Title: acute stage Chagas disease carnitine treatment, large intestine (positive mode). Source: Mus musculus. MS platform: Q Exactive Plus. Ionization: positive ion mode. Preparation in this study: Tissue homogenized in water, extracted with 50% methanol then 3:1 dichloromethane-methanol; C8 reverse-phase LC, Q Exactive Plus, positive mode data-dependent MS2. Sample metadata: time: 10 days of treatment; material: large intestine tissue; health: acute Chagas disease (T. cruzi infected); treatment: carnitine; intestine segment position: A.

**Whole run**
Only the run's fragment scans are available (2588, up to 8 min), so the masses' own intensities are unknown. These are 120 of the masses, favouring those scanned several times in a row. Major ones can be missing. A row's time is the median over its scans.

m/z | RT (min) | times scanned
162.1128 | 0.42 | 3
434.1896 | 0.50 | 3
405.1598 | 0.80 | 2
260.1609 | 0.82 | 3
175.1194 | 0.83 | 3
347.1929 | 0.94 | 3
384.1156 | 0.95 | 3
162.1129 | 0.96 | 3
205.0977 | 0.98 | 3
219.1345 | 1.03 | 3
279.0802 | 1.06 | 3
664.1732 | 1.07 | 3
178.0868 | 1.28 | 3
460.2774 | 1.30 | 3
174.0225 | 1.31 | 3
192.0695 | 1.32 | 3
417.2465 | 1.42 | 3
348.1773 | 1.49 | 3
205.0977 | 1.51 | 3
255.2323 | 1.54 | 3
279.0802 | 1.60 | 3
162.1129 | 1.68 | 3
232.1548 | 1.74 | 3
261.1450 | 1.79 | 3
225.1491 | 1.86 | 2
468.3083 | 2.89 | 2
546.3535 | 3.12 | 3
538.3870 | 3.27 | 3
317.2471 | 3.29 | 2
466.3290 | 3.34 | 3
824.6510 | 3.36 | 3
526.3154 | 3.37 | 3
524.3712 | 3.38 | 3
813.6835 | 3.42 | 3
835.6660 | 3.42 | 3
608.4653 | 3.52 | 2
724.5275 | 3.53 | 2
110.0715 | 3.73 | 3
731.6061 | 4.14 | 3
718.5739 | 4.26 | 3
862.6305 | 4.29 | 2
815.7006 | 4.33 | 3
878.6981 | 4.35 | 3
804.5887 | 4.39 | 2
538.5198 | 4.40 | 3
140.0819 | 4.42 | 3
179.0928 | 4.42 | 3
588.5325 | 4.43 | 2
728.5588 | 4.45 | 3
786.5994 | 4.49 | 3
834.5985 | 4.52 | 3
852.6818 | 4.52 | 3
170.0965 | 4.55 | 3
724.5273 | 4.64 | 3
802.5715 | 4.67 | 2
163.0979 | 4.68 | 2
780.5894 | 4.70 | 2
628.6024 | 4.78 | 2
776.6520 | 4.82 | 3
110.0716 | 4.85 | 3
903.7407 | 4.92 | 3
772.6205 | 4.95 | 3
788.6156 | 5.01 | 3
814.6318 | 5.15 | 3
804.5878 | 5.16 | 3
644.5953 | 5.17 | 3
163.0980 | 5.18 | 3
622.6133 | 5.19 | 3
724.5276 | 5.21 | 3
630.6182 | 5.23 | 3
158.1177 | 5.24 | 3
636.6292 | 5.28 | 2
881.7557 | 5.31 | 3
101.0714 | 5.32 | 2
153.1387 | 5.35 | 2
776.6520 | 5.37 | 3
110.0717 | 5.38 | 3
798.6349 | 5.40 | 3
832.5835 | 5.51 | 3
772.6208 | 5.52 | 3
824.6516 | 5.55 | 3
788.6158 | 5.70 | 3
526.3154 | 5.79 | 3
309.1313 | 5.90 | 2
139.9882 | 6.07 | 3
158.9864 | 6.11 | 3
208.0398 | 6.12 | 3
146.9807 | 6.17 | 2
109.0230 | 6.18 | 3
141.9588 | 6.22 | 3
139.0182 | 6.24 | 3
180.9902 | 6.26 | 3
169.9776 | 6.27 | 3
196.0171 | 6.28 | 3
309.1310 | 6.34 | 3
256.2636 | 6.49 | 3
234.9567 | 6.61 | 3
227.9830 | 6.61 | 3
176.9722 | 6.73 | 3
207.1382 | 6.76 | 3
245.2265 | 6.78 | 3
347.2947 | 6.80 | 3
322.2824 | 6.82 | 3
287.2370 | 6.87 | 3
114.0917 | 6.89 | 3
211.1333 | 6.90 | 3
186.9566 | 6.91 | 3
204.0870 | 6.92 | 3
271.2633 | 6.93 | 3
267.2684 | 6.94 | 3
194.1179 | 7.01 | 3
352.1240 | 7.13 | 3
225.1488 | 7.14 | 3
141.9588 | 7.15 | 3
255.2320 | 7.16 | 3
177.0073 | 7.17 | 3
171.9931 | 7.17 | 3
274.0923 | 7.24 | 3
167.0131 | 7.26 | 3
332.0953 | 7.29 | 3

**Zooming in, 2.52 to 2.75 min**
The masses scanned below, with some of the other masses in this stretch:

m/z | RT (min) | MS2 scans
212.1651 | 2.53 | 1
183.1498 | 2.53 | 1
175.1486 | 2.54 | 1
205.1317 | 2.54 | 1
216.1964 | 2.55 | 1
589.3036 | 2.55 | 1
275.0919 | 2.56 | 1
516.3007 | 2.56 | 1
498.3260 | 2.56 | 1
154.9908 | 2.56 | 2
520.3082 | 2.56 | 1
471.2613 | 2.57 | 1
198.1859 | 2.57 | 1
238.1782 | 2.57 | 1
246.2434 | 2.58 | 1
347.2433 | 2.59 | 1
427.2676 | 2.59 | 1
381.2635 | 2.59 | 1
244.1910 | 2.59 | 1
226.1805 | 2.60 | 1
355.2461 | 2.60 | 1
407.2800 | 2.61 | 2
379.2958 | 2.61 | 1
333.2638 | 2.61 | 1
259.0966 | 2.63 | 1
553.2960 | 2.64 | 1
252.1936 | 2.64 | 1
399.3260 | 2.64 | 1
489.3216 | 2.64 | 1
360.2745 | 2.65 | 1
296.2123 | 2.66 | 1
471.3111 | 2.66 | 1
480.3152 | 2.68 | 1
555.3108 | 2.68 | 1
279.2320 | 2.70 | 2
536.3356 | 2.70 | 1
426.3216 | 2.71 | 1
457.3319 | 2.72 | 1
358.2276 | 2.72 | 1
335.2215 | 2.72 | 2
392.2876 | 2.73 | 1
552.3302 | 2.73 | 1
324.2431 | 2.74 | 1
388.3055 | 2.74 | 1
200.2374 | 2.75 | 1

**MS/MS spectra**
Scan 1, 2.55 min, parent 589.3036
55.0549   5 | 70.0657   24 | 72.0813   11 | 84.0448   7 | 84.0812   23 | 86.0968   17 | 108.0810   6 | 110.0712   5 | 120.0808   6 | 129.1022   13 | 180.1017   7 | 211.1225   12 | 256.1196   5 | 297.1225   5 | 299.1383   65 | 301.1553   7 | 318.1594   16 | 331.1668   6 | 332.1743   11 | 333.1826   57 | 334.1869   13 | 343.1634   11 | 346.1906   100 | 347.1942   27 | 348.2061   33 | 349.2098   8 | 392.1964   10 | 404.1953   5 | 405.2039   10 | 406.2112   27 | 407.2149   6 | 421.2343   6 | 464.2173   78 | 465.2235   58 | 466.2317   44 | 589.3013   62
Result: C33H41N4O6+; most likely C33H40N4O6 as [M+H]+. No structure assigned. This scan alone may not settle the call.
Annotated peaks: m/z 55.0549 C4H7+; m/z 70.0657 C4H8N+; m/z 72.0813 C4H10N+; m/z 84.0448 C4H6NO+; m/z 84.0812 C5H10N+; m/z 86.0968 C5H12N+; m/z 108.0810 C7H10N+; m/z 110.0712 C5H8N3+; m/z 120.0808 C8H10N+; m/z 129.1022 C6H13N2O+; m/z 180.1017 C10H14NO2+; m/z 211.1225 C14H15N2+; m/z 256.1196 C12H18NO5+; m/z 297.1225 C17H17N2O3+; m/z 299.1383 C17H19N2O3+; m/z 301.1553 C17H21N2O3+; m/z 318.1594 C20H20N3O+; m/z 331.1668 C18H23N2O4+; m/z 332.1743 C18H24N2O4+•; m/z 333.1826 C18H25N2O4+; m/z 343.1634 C14H23N4O6+; m/z 346.1906 C22H24N3O+; m/z 348.2061 C22H26N3O+; m/z 392.1964 C23H26N3O3+; m/z 405.2039 C21H29N2O6+; m/z 421.2343 C22H33N2O6+; m/z 464.2173 C26H30N3O5+; m/z 589.3013 C33H41N4O6+ precursor

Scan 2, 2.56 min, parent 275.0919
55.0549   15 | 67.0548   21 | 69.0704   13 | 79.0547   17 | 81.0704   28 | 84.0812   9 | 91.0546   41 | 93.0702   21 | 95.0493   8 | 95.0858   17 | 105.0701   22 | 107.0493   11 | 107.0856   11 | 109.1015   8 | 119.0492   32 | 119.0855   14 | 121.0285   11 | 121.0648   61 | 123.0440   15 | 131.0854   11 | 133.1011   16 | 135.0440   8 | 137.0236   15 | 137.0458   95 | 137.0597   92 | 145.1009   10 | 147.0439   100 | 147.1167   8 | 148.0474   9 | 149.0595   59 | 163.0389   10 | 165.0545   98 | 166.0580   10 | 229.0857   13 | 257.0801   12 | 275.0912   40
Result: C15H15O5+; most likely C15H14O5 as [M+H]+. No structure assigned.
Annotated peaks: m/z 55.0549 C4H7+; m/z 67.0548 C5H7+; m/z 69.0704 C5H9+; m/z 79.0547 C6H7+; m/z 81.0704 C6H9+; m/z 91.0546 C7H7+; m/z 93.0702 C7H9+; m/z 95.0493 C6H7O+; m/z 95.0858 C7H11+; m/z 105.0701 C8H9+; m/z 107.0493 C7H7O+; m/z 107.0856 C8H11+; m/z 119.0492 C8H7O+; m/z 119.0855 C9H11+; m/z 121.0285 C7H5O2+; m/z 121.0648 C8H9O+; m/z 123.0440 C7H7O2+; m/z 131.0854 C10H11+; m/z 135.0440 C8H7O2+; m/z 137.0236 C7H5O3+; m/z 137.0597 C8H9O2+; m/z 145.1009 C11H13+; m/z 147.0439 C9H7O2+; m/z 149.0595 C9H9O2+; m/z 163.0389 C9H7O3+; m/z 165.0545 C9H9O3+; m/z 229.0857 C14H13O3+ (loss of CH2O2); m/z 257.0801 C15H13O4+ (loss of H2O); m/z 275.0912 C15H15O5+ precursor
Structure candidates for C15H14O5 [M+H]+, most likely first: 13% 3'-Hydroxy-O-desmethylangolensin, CC(C(=O)c1ccc(O)c(O)c1O)c1ccc(O)cc1; 8% 5'-Hydroxy-O-desmethylangolensin, CC(C(=O)c1cc(O)c(O)cc1O)c1ccc(O)cc1; 5% 6'-Hydroxy-O-desmethylangolensin, CC(C(=O)c1c(O)cc(O)cc1O)c1ccc(O)cc1; 74% something else

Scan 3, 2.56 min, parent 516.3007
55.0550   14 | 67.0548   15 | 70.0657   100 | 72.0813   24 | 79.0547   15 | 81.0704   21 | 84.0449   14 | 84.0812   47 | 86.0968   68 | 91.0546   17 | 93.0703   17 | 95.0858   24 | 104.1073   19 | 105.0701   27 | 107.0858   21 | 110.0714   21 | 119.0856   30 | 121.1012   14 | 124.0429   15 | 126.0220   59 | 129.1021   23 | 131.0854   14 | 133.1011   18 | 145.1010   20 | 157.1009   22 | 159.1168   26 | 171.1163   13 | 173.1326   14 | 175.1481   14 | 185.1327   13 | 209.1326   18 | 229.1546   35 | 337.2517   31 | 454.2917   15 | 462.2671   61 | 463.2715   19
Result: C26H46NO7S+; most likely C26H45NO7S as [M+H]+. No structure assigned.
Annotated peaks: m/z 55.0550 C4H7+; m/z 67.0548 C5H7+; m/z 70.0657 C4H8N+; m/z 72.0813 C4H10N+; m/z 79.0547 C6H7+; m/z 81.0704 C6H9+; m/z 84.0449 C4H6NO+; m/z 84.0812 C5H10N+; m/z 86.0968 C5H12N+; m/z 91.0546 C7H7+; m/z 93.0703 C7H9+; m/z 95.0858 C7H11+; m/z 104.1073 C5H14NO+; m/z 105.0701 C8H9+; m/z 107.0858 C8H11+; m/z 119.0856 C9H11+; m/z 121.1012 C9H13+; m/z 124.0429 C3H10NO2S+; m/z 126.0220 C2H8NO3S+; m/z 131.0854 C10H11+; m/z 133.1011 C10H13+; m/z 145.1010 C11H13+; m/z 157.1009 C12H13+; m/z 159.1168 C12H15+; m/z 171.1163 C13H15+; m/z 173.1326 C13H17+; m/z 175.1481 C13H19+; m/z 185.1327 C14H17+; m/z 209.1326 C16H17+; m/z 337.2517 C24H33O+; m/z 454.2917 C25H42O7+•; m/z 462.2671 C26H40NO4S+ (loss of 3 H2O)
Structure candidates for C26H45NO7S [M+H]+, most likely first: 8% CC(CCC(=O)NCCS(=O)(=O)O)C1CCC2C3(O)CCC4CC(O)CCC4(C)C3CC(O)C12C; 3% taurohyocholic acid, CC(CCC(=O)NCCS(=O)(=O)O)C1CCC2C3C(O)C(O)C4CC(O)CCC4(C)C3CCC12C; 89% something else

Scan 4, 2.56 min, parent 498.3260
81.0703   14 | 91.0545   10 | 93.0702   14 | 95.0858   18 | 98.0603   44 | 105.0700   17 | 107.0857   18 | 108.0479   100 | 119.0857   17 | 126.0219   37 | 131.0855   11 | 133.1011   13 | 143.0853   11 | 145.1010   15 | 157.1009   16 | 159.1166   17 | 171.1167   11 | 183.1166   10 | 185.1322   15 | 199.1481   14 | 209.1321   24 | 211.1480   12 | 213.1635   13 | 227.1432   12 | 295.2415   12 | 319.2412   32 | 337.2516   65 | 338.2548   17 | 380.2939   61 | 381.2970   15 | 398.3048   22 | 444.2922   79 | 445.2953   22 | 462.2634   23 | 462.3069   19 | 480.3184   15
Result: Tentatively CC(CCC(=O)NCCS(C)=O)C1CCC2C3C(O)CC4CC(O)CCC4(C)C3CC(O)C12C (C27H47NO5S, [M+H]+). Likely class: Steroids and steroid derivatives.
Annotated peaks: m/z 81.0703 C6H9+; m/z 91.0545 C7H7+; m/z 93.0702 C7H9+; m/z 95.0858 C7H11+; m/z 98.0603 C5H8NO+; m/z 105.0700 C8H9+; m/z 107.0857 C8H11+; m/z 108.0479 C3H10NOS+; m/z 119.0857 C9H11+; m/z 126.0219 C2H8NO3S+; m/z 131.0855 C10H11+; m/z 133.1011 C10H13+; m/z 143.0853 C11H11+; m/z 145.1010 C11H13+; m/z 157.1009 C12H13+; m/z 159.1166 C12H15+; m/z 171.1167 C13H15+; m/z 183.1166 C14H15+; m/z 185.1322 C14H17+; m/z 199.1481 C15H19+; m/z 209.1321 C16H17+; m/z 211.1480 C16H19+; m/z 213.1635 C16H21+; m/z 227.1432 C16H19O+; m/z 319.2412 C24H31+; m/z 337.2516 C24H33O+; m/z 380.2939 C26H38NO+; m/z 398.3048 C26H40NO2+; m/z 444.2922 C27H42NO2S+ (loss of 3 H2O); m/z 462.3069 C27H44NO3S+ (loss of 2 H2O)
Structure candidates for C27H47NO5S [M+H]+, most likely first: 57% CC(CCC(=O)NCCS(C)=O)C1CCC2C3C(O)CC4CC(O)CCC4(C)C3CC(O)C12C; 43% something else

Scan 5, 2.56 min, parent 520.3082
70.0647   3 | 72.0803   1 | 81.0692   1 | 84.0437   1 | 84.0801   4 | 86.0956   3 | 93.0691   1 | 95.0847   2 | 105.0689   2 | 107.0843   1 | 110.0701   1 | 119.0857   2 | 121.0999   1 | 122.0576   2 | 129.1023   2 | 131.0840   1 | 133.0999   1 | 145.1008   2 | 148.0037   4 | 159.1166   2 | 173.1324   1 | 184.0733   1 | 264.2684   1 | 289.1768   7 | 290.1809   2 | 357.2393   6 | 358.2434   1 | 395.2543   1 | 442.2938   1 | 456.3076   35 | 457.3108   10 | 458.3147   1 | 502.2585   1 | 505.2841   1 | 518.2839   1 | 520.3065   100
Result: Comes out with scan 4, and together they fit one molecule, C27H47NO5S, as [M+H]+ there and [M+Na]+ here. That would make the ion C27H47NNaO5S+.
Annotated peaks: m/z 70.0647 C4H8N+; m/z 84.0801 C5H10N+; m/z 86.0956 C5H12N+; m/z 119.0857 C9H11+; m/z 122.0576 C5H9NNaO+; m/z 145.1008 C11H13+; m/z 159.1166 C12H15+; m/z 289.1768 C16H26NaO3+; m/z 357.2393 C21H34NaO3+; m/z 456.3076 C26H43NNaO4+ (loss of CH4OS); m/z 520.3065 C27H47NNaO5S+ precursor
Structure candidates for C27H47NO5S [M+Na]+, most likely first: 7% CC(CCC(=O)NCCS(C)=O)C1CCC2C3C(O)CC4CC(O)CCC4(C)C3CC(O)C12C; 3% CC1CCC2(C)C(C1)CC(O)C1C2CCC2(C)C(C(C)CCC(=O)NCCS(=O)(=O)O)CCC12; 90% something else

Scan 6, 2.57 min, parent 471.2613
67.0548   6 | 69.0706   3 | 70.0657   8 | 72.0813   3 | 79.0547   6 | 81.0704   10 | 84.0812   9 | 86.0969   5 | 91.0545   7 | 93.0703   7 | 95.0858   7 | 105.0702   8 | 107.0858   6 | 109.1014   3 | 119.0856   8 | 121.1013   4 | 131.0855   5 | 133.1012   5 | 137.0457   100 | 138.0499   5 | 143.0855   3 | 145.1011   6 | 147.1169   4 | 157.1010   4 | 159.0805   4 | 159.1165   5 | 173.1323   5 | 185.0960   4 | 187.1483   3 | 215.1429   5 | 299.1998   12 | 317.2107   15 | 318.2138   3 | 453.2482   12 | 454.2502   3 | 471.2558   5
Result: Fragments with one fitting formula: 159.1165 C12H15+, 145.1011 C11H13+, 131.0855 C10H11+, 119.0856 C9H11+, 107.0858 C8H11+, 105.0702 C8H9+, 95.0858 C7H11+, 93.0703 C7H9+, 91.0545 C7H7+, 86.0969 C5H12N+, 84.0812 C5H10N+, 81.0704 C6H9+, 79.0547 C6H7+, 70.0657 C4H8N+, 67.0548 C5H7+. Formula candidates: C25H35N4O5+, score 0.18. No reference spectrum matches.

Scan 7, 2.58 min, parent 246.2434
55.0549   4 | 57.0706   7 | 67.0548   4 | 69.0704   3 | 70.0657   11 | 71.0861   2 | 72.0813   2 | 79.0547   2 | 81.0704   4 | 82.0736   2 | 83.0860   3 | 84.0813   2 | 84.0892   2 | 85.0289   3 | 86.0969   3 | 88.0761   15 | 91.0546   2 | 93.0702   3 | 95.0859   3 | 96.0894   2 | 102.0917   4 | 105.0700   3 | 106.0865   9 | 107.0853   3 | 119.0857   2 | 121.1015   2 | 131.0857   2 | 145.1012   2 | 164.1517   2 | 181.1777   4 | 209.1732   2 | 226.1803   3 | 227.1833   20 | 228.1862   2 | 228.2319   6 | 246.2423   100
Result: Composition C14H32NO2+; not identified further. Likely class: Fatty Acyls.
Annotated peaks: m/z 55.0549 C4H7+; m/z 57.0706 C4H9+; m/z 67.0548 C5H7+; m/z 69.0704 C5H9+; m/z 71.0861 C5H11+; m/z 79.0547 C6H7+; m/z 81.0704 C6H9+; m/z 83.0860 C6H11+; m/z 93.0702 C7H9+; m/z 95.0859 C7H11+; m/z 107.0853 C8H11+; m/z 121.1015 C9H13+; m/z 228.2319 C14H30NO+ (loss of H2O); m/z 246.2423 C14H32NO2+ precursor

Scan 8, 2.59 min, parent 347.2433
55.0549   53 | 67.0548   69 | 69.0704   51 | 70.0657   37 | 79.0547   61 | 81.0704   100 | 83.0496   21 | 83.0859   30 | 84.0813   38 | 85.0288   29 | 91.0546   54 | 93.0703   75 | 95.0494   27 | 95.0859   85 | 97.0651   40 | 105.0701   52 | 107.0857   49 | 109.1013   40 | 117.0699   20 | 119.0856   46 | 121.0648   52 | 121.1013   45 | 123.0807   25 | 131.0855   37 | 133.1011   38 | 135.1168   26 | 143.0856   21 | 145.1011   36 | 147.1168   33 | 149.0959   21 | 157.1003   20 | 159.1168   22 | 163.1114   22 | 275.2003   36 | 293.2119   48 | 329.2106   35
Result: Precursor loses 3 H2O to 293.2119. Fragments with one fitting formula: 147.1168 C11H15+, 145.1011 C11H13+, 143.0856 C11H11+, 135.1168 C10H15+, 133.1011 C10H13+, 131.0855 C10H11+, 121.1013 C9H13+, 119.0856 C9H11+, 117.0699 C9H9+, 109.1013 C8H13+, 107.0857 C8H11+, 105.0701 C8H9+, 95.0859 C7H11+, 93.0703 C7H9+, 91.0546 C7H7+, 85.0288 C4H5O2+, 84.0813 C5H10N+, 83.0859 C6H11+, 83.0496 C5H7O+, 81.0704 C6H9+, 79.0547 C6H7+, 70.0657 C4H8N+, 69.0704 C5H9+, 67.0548 C5H7+, 55.0549 C4H7+. Commonly read as 91.0546 (benzyl or tropylium), 84.0813 (lysine or pipecolate immonium), 70.0657 (proline immonium), though other structures fit. Formula: undetermined. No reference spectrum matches.

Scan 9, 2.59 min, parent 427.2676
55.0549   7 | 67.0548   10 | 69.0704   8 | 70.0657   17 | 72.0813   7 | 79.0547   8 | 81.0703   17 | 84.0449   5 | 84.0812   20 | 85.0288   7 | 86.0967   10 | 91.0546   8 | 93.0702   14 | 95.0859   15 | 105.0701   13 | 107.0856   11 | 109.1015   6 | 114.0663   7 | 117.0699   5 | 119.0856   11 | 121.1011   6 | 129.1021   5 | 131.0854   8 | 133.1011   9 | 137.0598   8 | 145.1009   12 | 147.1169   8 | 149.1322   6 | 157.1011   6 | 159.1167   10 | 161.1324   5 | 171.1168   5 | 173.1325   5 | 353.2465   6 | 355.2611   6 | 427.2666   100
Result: Fragments with one fitting formula: 173.1325 C13H17+, 171.1168 C13H15+, 161.1324 C12H17+, 159.1167 C12H15+, 157.1011 C12H13+, 149.1322 C11H17+, 147.1169 C11H15+, 145.1009 C11H13+, 133.1011 C10H13+, 131.0854 C10H11+, 121.1011 C9H13+, 119.0856 C9H11+, 117.0699 C9H9+, 109.1015 C8H13+, 107.0856 C8H11+, 105.0701 C8H9+, 95.0859 C7H11+, 93.0702 C7H9+, 91.0546 C7H7+, 86.0967 C5H12N+, 85.0288 C4H5O2+, 84.0812 C5H10N+, 84.0449 C4H6NO+, 81.0703 C6H9+, 79.0547 C6H7+, 72.0813 C4H10N+, 70.0657 C4H8N+, 69.0704 C5H9+, 67.0548 C5H7+, 55.0549 C4H7+. Commonly read as 91.0546 (benzyl or tropylium), 86.0967 (leucine or isoleucine immonium), 84.0812 (lysine or pipecolate immonium), though other structures fit. Formula: undetermined. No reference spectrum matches.

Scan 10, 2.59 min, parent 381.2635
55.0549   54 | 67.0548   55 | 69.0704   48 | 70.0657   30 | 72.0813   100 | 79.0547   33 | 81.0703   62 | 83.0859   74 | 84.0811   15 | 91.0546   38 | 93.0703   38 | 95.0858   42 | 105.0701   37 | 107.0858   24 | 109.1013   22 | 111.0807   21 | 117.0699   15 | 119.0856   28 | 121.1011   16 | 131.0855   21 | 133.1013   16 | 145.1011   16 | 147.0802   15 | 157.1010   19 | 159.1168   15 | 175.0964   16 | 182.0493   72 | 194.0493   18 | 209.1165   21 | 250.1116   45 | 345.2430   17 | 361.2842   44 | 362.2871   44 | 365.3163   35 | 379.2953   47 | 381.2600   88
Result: Precursor loses 2 H2O to 345.2430. Fragments with one fitting formula: 159.1168 C12H15+, 157.1010 C12H13+, 145.1011 C11H13+, 133.1013 C10H13+, 131.0855 C10H11+, 121.1011 C9H13+, 119.0856 C9H11+, 117.0699 C9H9+, 109.1013 C8H13+, 107.0858 C8H11+, 105.0701 C8H9+, 95.0858 C7H11+, 93.0703 C7H9+, 91.0546 C7H7+, 84.0811 C5H10N+, 83.0859 C6H11+, 81.0703 C6H9+, 79.0547 C6H7+, 72.0813 C4H10N+, 70.0657 C4H8N+, 69.0704 C5H9+, 67.0548 C5H7+, 55.0549 C4H7+. Commonly read as 91.0546 (benzyl or tropylium), 84.0811 (lysine or pipecolate immonium), 70.0657 (proline immonium), though other structures fit. Formula: undetermined. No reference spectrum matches.

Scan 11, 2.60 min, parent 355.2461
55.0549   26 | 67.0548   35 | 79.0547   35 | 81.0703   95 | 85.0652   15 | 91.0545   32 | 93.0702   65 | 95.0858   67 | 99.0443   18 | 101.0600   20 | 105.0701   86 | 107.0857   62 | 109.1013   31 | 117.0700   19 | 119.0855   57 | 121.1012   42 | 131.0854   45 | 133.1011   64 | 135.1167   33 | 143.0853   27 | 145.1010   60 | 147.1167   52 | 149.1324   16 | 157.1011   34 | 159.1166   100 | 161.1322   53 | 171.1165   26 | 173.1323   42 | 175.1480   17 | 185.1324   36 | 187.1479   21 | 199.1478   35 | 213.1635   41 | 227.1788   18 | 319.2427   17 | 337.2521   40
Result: Ion formula probably C20H35O5+. This scan alone may not settle the call.
Annotated peaks: m/z 55.0549 C4H7+; m/z 67.0548 C5H7+; m/z 79.0547 C6H7+; m/z 81.0703 C6H9+; m/z 85.0652 C5H9O+; m/z 91.0545 C7H7+; m/z 93.0702 C7H9+; m/z 95.0858 C7H11+; m/z 99.0443 C5H7O2+; m/z 101.0600 C5H9O2+; m/z 105.0701 C8H9+; m/z 107.0857 C8H11+; m/z 109.1013 C8H13+; m/z 117.0700 C9H9+; m/z 119.0855 C9H11+; m/z 121.1012 C9H13+; m/z 131.0854 C10H11+; m/z 133.1011 C10H13+; m/z 135.1167 C10H15+; m/z 143.0853 C11H11+; m/z 145.1010 C11H13+; m/z 147.1167 C11H15+; m/z 149.1324 C11H17+; m/z 157.1011 C12H13+; m/z 159.1166 C12H15+; m/z 161.1322 C12H17+; m/z 171.1165 C13H15+; m/z 173.1323 C13H17+; m/z 175.1480 C13H19+; m/z 185.1324 C14H17+; m/z 187.1479 C14H19+; m/z 227.1788 C17H23+

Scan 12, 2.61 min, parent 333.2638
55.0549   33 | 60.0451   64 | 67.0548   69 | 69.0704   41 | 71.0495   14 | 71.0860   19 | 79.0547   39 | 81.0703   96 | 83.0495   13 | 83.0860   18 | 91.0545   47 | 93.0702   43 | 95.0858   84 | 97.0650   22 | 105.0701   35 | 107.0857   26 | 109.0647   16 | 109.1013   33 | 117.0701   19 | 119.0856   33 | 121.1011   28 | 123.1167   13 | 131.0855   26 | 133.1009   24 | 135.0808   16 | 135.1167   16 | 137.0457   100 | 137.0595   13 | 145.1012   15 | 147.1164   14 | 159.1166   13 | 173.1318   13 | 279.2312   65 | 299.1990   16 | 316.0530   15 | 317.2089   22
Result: Ion formula probably C18H37O5+.
Annotated peaks: m/z 55.0549 C4H7+; m/z 67.0548 C5H7+; m/z 69.0704 C5H9+; m/z 71.0495 C4H7O+; m/z 71.0860 C5H11+; m/z 79.0547 C6H7+; m/z 81.0703 C6H9+; m/z 83.0495 C5H7O+; m/z 83.0860 C6H11+; m/z 91.0545 C7H7+; m/z 93.0702 C7H9+; m/z 95.0858 C7H11+; m/z 97.0650 C6H9O+; m/z 105.0701 C8H9+; m/z 107.0857 C8H11+; m/z 109.0647 C7H9O+; m/z 109.1013 C8H13+; m/z 117.0701 C9H9+; m/z 119.0856 C9H11+; m/z 121.1011 C9H13+; m/z 123.1167 C9H15+; m/z 131.0855 C10H11+; m/z 133.1009 C10H13+; m/z 135.0808 C9H11O+; m/z 135.1167 C10H15+; m/z 137.0457 C4H9O5+; m/z 137.0595 C8H9O2+; m/z 145.1012 C11H13+; m/z 147.1164 C11H15+; m/z 159.1166 C12H15+; m/z 173.1318 C13H17+; m/z 279.2312 C18H31O2+ (loss of 3 H2O)

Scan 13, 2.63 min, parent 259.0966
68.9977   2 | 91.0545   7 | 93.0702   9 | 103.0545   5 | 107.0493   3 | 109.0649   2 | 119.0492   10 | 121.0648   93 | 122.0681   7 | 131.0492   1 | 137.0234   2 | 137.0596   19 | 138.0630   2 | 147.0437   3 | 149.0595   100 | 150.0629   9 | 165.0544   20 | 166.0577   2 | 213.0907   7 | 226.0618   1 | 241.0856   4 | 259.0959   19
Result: Composition C15H15O4+; not identified further.
Annotated peaks: m/z 91.0545 C7H7+; m/z 93.0702 C7H9+; m/z 103.0545 C8H7+; m/z 119.0492 C8H7O+; m/z 121.0648 C8H9O+; m/z 137.0596 C8H9O2+; m/z 149.0595 C9H9O2+; m/z 165.0544 C9H9O3+ (loss of C6H6O); m/z 213.0907 C14H13O2+ (loss of CH2O2); m/z 259.0959 C15H15O4+ precursor

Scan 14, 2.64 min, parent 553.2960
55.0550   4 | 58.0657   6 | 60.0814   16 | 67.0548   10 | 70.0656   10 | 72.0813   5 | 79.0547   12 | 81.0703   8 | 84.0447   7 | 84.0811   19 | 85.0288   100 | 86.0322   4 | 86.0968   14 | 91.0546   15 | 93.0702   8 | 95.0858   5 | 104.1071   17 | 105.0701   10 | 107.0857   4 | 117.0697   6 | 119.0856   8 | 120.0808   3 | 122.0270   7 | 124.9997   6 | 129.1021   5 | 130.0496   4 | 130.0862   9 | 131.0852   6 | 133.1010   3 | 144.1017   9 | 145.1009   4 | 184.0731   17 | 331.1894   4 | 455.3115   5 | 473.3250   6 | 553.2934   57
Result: Fragments with one fitting formula: 131.0852 C10H11+, 119.0856 C9H11+, 117.0697 C9H9+, 105.0701 C8H9+, 104.1071 C5H14NO+, 93.0702 C7H9+, 91.0546 C7H7+, 86.0968 C5H12N+, 85.0288 C4H5O2+, 84.0811 C5H10N+, 84.0447 C4H6NO+, 81.0703 C6H9+, 79.0547 C6H7+, 72.0813 C4H10N+, 70.0656 C4H8N+, 67.0548 C5H7+, 60.0814 C3H10N+, 58.0657 C3H8N+. Commonly read as 104.1071 (choline), 91.0546 (benzyl or tropylium), 85.0288 (the acylcarnitine marker), though other structures fit. Formula candidates: C24H45N2O12+, score 0.09. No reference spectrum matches.

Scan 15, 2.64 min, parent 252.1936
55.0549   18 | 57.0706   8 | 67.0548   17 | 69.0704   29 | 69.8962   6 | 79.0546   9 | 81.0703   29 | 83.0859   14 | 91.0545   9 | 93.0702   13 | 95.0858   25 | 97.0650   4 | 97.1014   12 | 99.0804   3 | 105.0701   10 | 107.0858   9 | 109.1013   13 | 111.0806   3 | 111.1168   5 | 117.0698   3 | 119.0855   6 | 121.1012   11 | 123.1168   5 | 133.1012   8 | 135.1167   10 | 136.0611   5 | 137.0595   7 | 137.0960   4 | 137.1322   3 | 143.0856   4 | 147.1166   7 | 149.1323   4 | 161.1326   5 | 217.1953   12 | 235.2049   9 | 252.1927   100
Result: C13H27NNaO2+; most likely C13H27NO2 as [M+Na]+. No structure assigned. Another ion of the same compound would help confirm this.
Annotated peaks: m/z 55.0549 C4H7+; m/z 57.0706 C4H9+; m/z 67.0548 C5H7+; m/z 69.0704 C5H9+; m/z 79.0546 C6H7+; m/z 81.0703 C6H9+; m/z 83.0859 C6H11+; m/z 91.0545 C7H7+; m/z 93.0702 C7H9+; m/z 95.0858 C7H11+; m/z 97.0650 C6H9O+; m/z 97.1014 C7H13+; m/z 99.0804 C6H11O+; m/z 105.0701 C8H9+; m/z 107.0858 C8H11+; m/z 109.1013 C8H13+; m/z 111.0806 C7H11O+; m/z 111.1168 C8H15+; m/z 119.0855 C9H11+; m/z 121.1012 C9H13+; m/z 123.1168 C9H15+; m/z 133.1012 C10H13+; m/z 135.1167 C10H15+; m/z 137.0960 C9H13O+; m/z 137.1322 C10H17+; m/z 147.1166 C11H15+; m/z 149.1323 C11H17+; m/z 161.1326 C12H17+; m/z 252.1927 C13H27NNaO2+ precursor

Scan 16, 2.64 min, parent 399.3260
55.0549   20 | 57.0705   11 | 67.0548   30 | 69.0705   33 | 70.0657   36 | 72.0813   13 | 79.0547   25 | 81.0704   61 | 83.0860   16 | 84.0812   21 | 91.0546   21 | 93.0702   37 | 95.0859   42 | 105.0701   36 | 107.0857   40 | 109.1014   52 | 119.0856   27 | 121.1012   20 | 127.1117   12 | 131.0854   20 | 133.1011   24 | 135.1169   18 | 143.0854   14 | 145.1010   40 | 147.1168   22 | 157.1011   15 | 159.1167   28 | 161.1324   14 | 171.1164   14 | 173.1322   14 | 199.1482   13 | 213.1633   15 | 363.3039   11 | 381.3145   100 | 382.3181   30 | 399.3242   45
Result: Precursor loses H2O to 381.3145, 2 H2O to 363.3039. Fragments with one fitting formula: 173.1322 C13H17+, 171.1164 C13H15+, 161.1324 C12H17+, 159.1167 C12H15+, 157.1011 C12H13+, 147.1168 C11H15+, 145.1010 C11H13+, 143.0854 C11H11+, 135.1169 C10H15+, 133.1011 C10H13+, 131.0854 C10H11+, 121.1012 C9H13+, 119.0856 C9H11+, 109.1014 C8H13+, 107.0857 C8H11+, 105.0701 C8H9+, 95.0859 C7H11+, 93.0702 C7H9+, 91.0546 C7H7+, 84.0812 C5H10N+, 83.0860 C6H11+, 81.0704 C6H9+, 79.0547 C6H7+, 72.0813 C4H10N+, 70.0657 C4H8N+, 69.0705 C5H9+, 67.0548 C5H7+, 57.0705 C4H9+, 55.0549 C4H7+. Commonly read as 91.0546 (benzyl or tropylium), 84.0812 (lysine or pipecolate immonium), 70.0657 (proline immonium), though other structures fit. Formula: undetermined. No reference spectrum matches.

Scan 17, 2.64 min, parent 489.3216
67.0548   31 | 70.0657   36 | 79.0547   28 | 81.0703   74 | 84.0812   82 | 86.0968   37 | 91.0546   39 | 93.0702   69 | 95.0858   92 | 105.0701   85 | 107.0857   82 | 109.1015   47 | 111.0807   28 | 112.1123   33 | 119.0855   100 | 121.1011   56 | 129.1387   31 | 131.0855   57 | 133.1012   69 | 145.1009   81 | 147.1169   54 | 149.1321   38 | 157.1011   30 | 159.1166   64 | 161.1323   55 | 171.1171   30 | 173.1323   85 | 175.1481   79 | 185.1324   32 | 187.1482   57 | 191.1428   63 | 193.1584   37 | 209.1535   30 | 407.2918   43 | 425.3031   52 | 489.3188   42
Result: Fragments with one fitting formula: 173.1323 C13H17+, 171.1171 C13H15+, 161.1323 C12H17+, 159.1166 C12H15+, 157.1011 C12H13+, 149.1321 C11H17+, 147.1169 C11H15+, 145.1009 C11H13+, 133.1012 C10H13+, 131.0855 C10H11+, 129.1387 C7H17N2+, 121.1011 C9H13+, 119.0855 C9H11+, 112.1123 C7H14N+, 109.1015 C8H13+, 107.0857 C8H11+, 105.0701 C8H9+, 95.0858 C7H11+, 93.0702 C7H9+, 91.0546 C7H7+, 86.0968 C5H12N+, 84.0812 C5H10N+, 81.0703 C6H9+, 79.0547 C6H7+, 70.0657 C4H8N+, 67.0548 C5H7+. Commonly read as 91.0546 (benzyl or tropylium), 86.0968 (leucine or isoleucine immonium), 84.0812 (lysine or pipecolate immonium), though other structures fit. Formula: undetermined. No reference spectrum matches.

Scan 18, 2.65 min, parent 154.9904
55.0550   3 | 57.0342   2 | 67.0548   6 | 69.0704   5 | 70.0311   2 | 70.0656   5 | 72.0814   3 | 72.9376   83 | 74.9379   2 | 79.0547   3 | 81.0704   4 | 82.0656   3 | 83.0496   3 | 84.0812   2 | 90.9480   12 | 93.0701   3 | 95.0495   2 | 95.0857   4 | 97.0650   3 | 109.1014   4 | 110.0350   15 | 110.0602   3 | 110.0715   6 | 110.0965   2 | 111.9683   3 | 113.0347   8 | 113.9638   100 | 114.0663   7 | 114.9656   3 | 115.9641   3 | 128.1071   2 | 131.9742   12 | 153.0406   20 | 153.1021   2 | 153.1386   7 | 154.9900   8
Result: Reads as iron adduct ion (FeC4H7N2O+).

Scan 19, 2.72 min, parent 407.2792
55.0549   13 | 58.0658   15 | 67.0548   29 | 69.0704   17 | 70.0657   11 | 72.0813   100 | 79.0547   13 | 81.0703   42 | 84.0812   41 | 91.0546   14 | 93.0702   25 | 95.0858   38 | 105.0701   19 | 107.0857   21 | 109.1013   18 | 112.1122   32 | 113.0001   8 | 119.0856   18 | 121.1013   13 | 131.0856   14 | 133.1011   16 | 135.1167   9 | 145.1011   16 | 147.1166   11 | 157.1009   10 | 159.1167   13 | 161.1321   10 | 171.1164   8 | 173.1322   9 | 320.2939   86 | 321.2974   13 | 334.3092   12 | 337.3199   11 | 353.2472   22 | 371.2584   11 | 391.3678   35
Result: Precursor loses 2 H2O to 371.2584, 3 H2O to 353.2472. Fragments with one fitting formula: 173.1322 C13H17+, 161.1321 C12H17+, 159.1167 C12H15+, 157.1009 C12H13+, 147.1166 C11H15+, 145.1011 C11H13+, 135.1167 C10H15+, 133.1011 C10H13+, 131.0856 C10H11+, 121.1013 C9H13+, 119.0856 C9H11+, 112.1122 C7H14N+, 109.1013 C8H13+, 107.0857 C8H11+, 105.0701 C8H9+, 95.0858 C7H11+, 93.0702 C7H9+, 91.0546 C7H7+, 84.0812 C5H10N+, 81.0703 C6H9+, 79.0547 C6H7+, 72.0813 C4H10N+, 70.0657 C4H8N+, 69.0704 C5H9+, 67.0548 C5H7+, 58.0658 C3H8N+, 55.0549 C4H7+. Commonly read as 84.0812 (lysine or pipecolate immonium), though other structures fit. Formula: undetermined. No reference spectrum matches.

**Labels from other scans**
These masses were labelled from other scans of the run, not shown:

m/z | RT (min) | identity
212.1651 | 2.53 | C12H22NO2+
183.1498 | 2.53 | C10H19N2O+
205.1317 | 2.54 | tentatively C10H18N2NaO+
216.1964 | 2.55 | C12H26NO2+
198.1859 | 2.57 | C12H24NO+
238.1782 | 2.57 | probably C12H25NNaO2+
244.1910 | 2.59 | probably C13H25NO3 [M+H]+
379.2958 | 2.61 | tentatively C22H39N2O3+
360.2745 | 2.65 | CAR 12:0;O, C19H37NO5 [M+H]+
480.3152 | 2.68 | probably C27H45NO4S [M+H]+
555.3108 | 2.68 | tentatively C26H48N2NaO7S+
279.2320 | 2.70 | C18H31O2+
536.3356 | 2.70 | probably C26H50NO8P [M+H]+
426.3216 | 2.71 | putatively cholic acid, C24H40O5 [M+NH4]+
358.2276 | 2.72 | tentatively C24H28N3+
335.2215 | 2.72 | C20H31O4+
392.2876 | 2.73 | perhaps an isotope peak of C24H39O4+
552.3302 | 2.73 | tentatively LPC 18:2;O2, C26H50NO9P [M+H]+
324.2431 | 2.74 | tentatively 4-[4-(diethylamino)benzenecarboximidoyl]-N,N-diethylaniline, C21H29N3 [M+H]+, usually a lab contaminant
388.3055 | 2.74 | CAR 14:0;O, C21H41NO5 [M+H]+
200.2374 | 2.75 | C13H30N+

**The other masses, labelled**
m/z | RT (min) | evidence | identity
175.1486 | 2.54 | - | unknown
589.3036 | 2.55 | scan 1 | probably C33H40N4O6 [M+H]+
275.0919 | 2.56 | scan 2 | probably C15H14O5 [M+H]+
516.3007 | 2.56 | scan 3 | probably C26H45NO7S [M+H]+
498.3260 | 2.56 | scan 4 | tentatively CC(CCC(=O)NCCS(C)=O)C1CCC2C3C(O)CC4CC(O)CCC4(C)C3CC(O)C12C, C27H47NO5S [M+H]+
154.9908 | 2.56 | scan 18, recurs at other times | probably an iron adduct ion (perhaps background, or a peak's tail)
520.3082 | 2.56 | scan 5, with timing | probably [M+Na]+ of the molecule that gives 498.3260 (C27H47NO5S)
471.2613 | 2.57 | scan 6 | unknown
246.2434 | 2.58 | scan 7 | C14H32NO2+
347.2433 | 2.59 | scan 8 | unknown
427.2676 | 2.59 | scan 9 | unknown
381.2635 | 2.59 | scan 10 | unknown
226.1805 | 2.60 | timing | probably [M+H-H2O]+ of the molecule that gives 244.1910 (C13H25NO3)
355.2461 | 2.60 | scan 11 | tentatively C20H35O5+
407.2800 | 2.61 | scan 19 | unknown
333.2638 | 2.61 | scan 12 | tentatively C18H37O5+
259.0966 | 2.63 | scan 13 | C15H15O4+
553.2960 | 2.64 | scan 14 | unknown
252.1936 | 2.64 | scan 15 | probably C13H27NO2 [M+Na]+
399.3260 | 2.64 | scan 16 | unknown
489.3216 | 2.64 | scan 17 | unknown
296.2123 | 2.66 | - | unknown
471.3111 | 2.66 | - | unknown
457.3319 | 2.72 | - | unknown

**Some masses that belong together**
- At 2.56 min, 2 masses probably come from one molecule, tentatively CC(CCC(=O)NCCS(C)=O)C1CCC2C3C(O)CC4CC(O)CCC4(C)C3CC(O)C12C (C27H47NO5S): 498.3260 [M+H]+ and 520.3082 [M+Na]+.
- At 2.59 min, 2 masses probably come from one molecule, C13H25NO3: 244.1910 [M+H]+ and 226.1805 [M+H-H2O]+.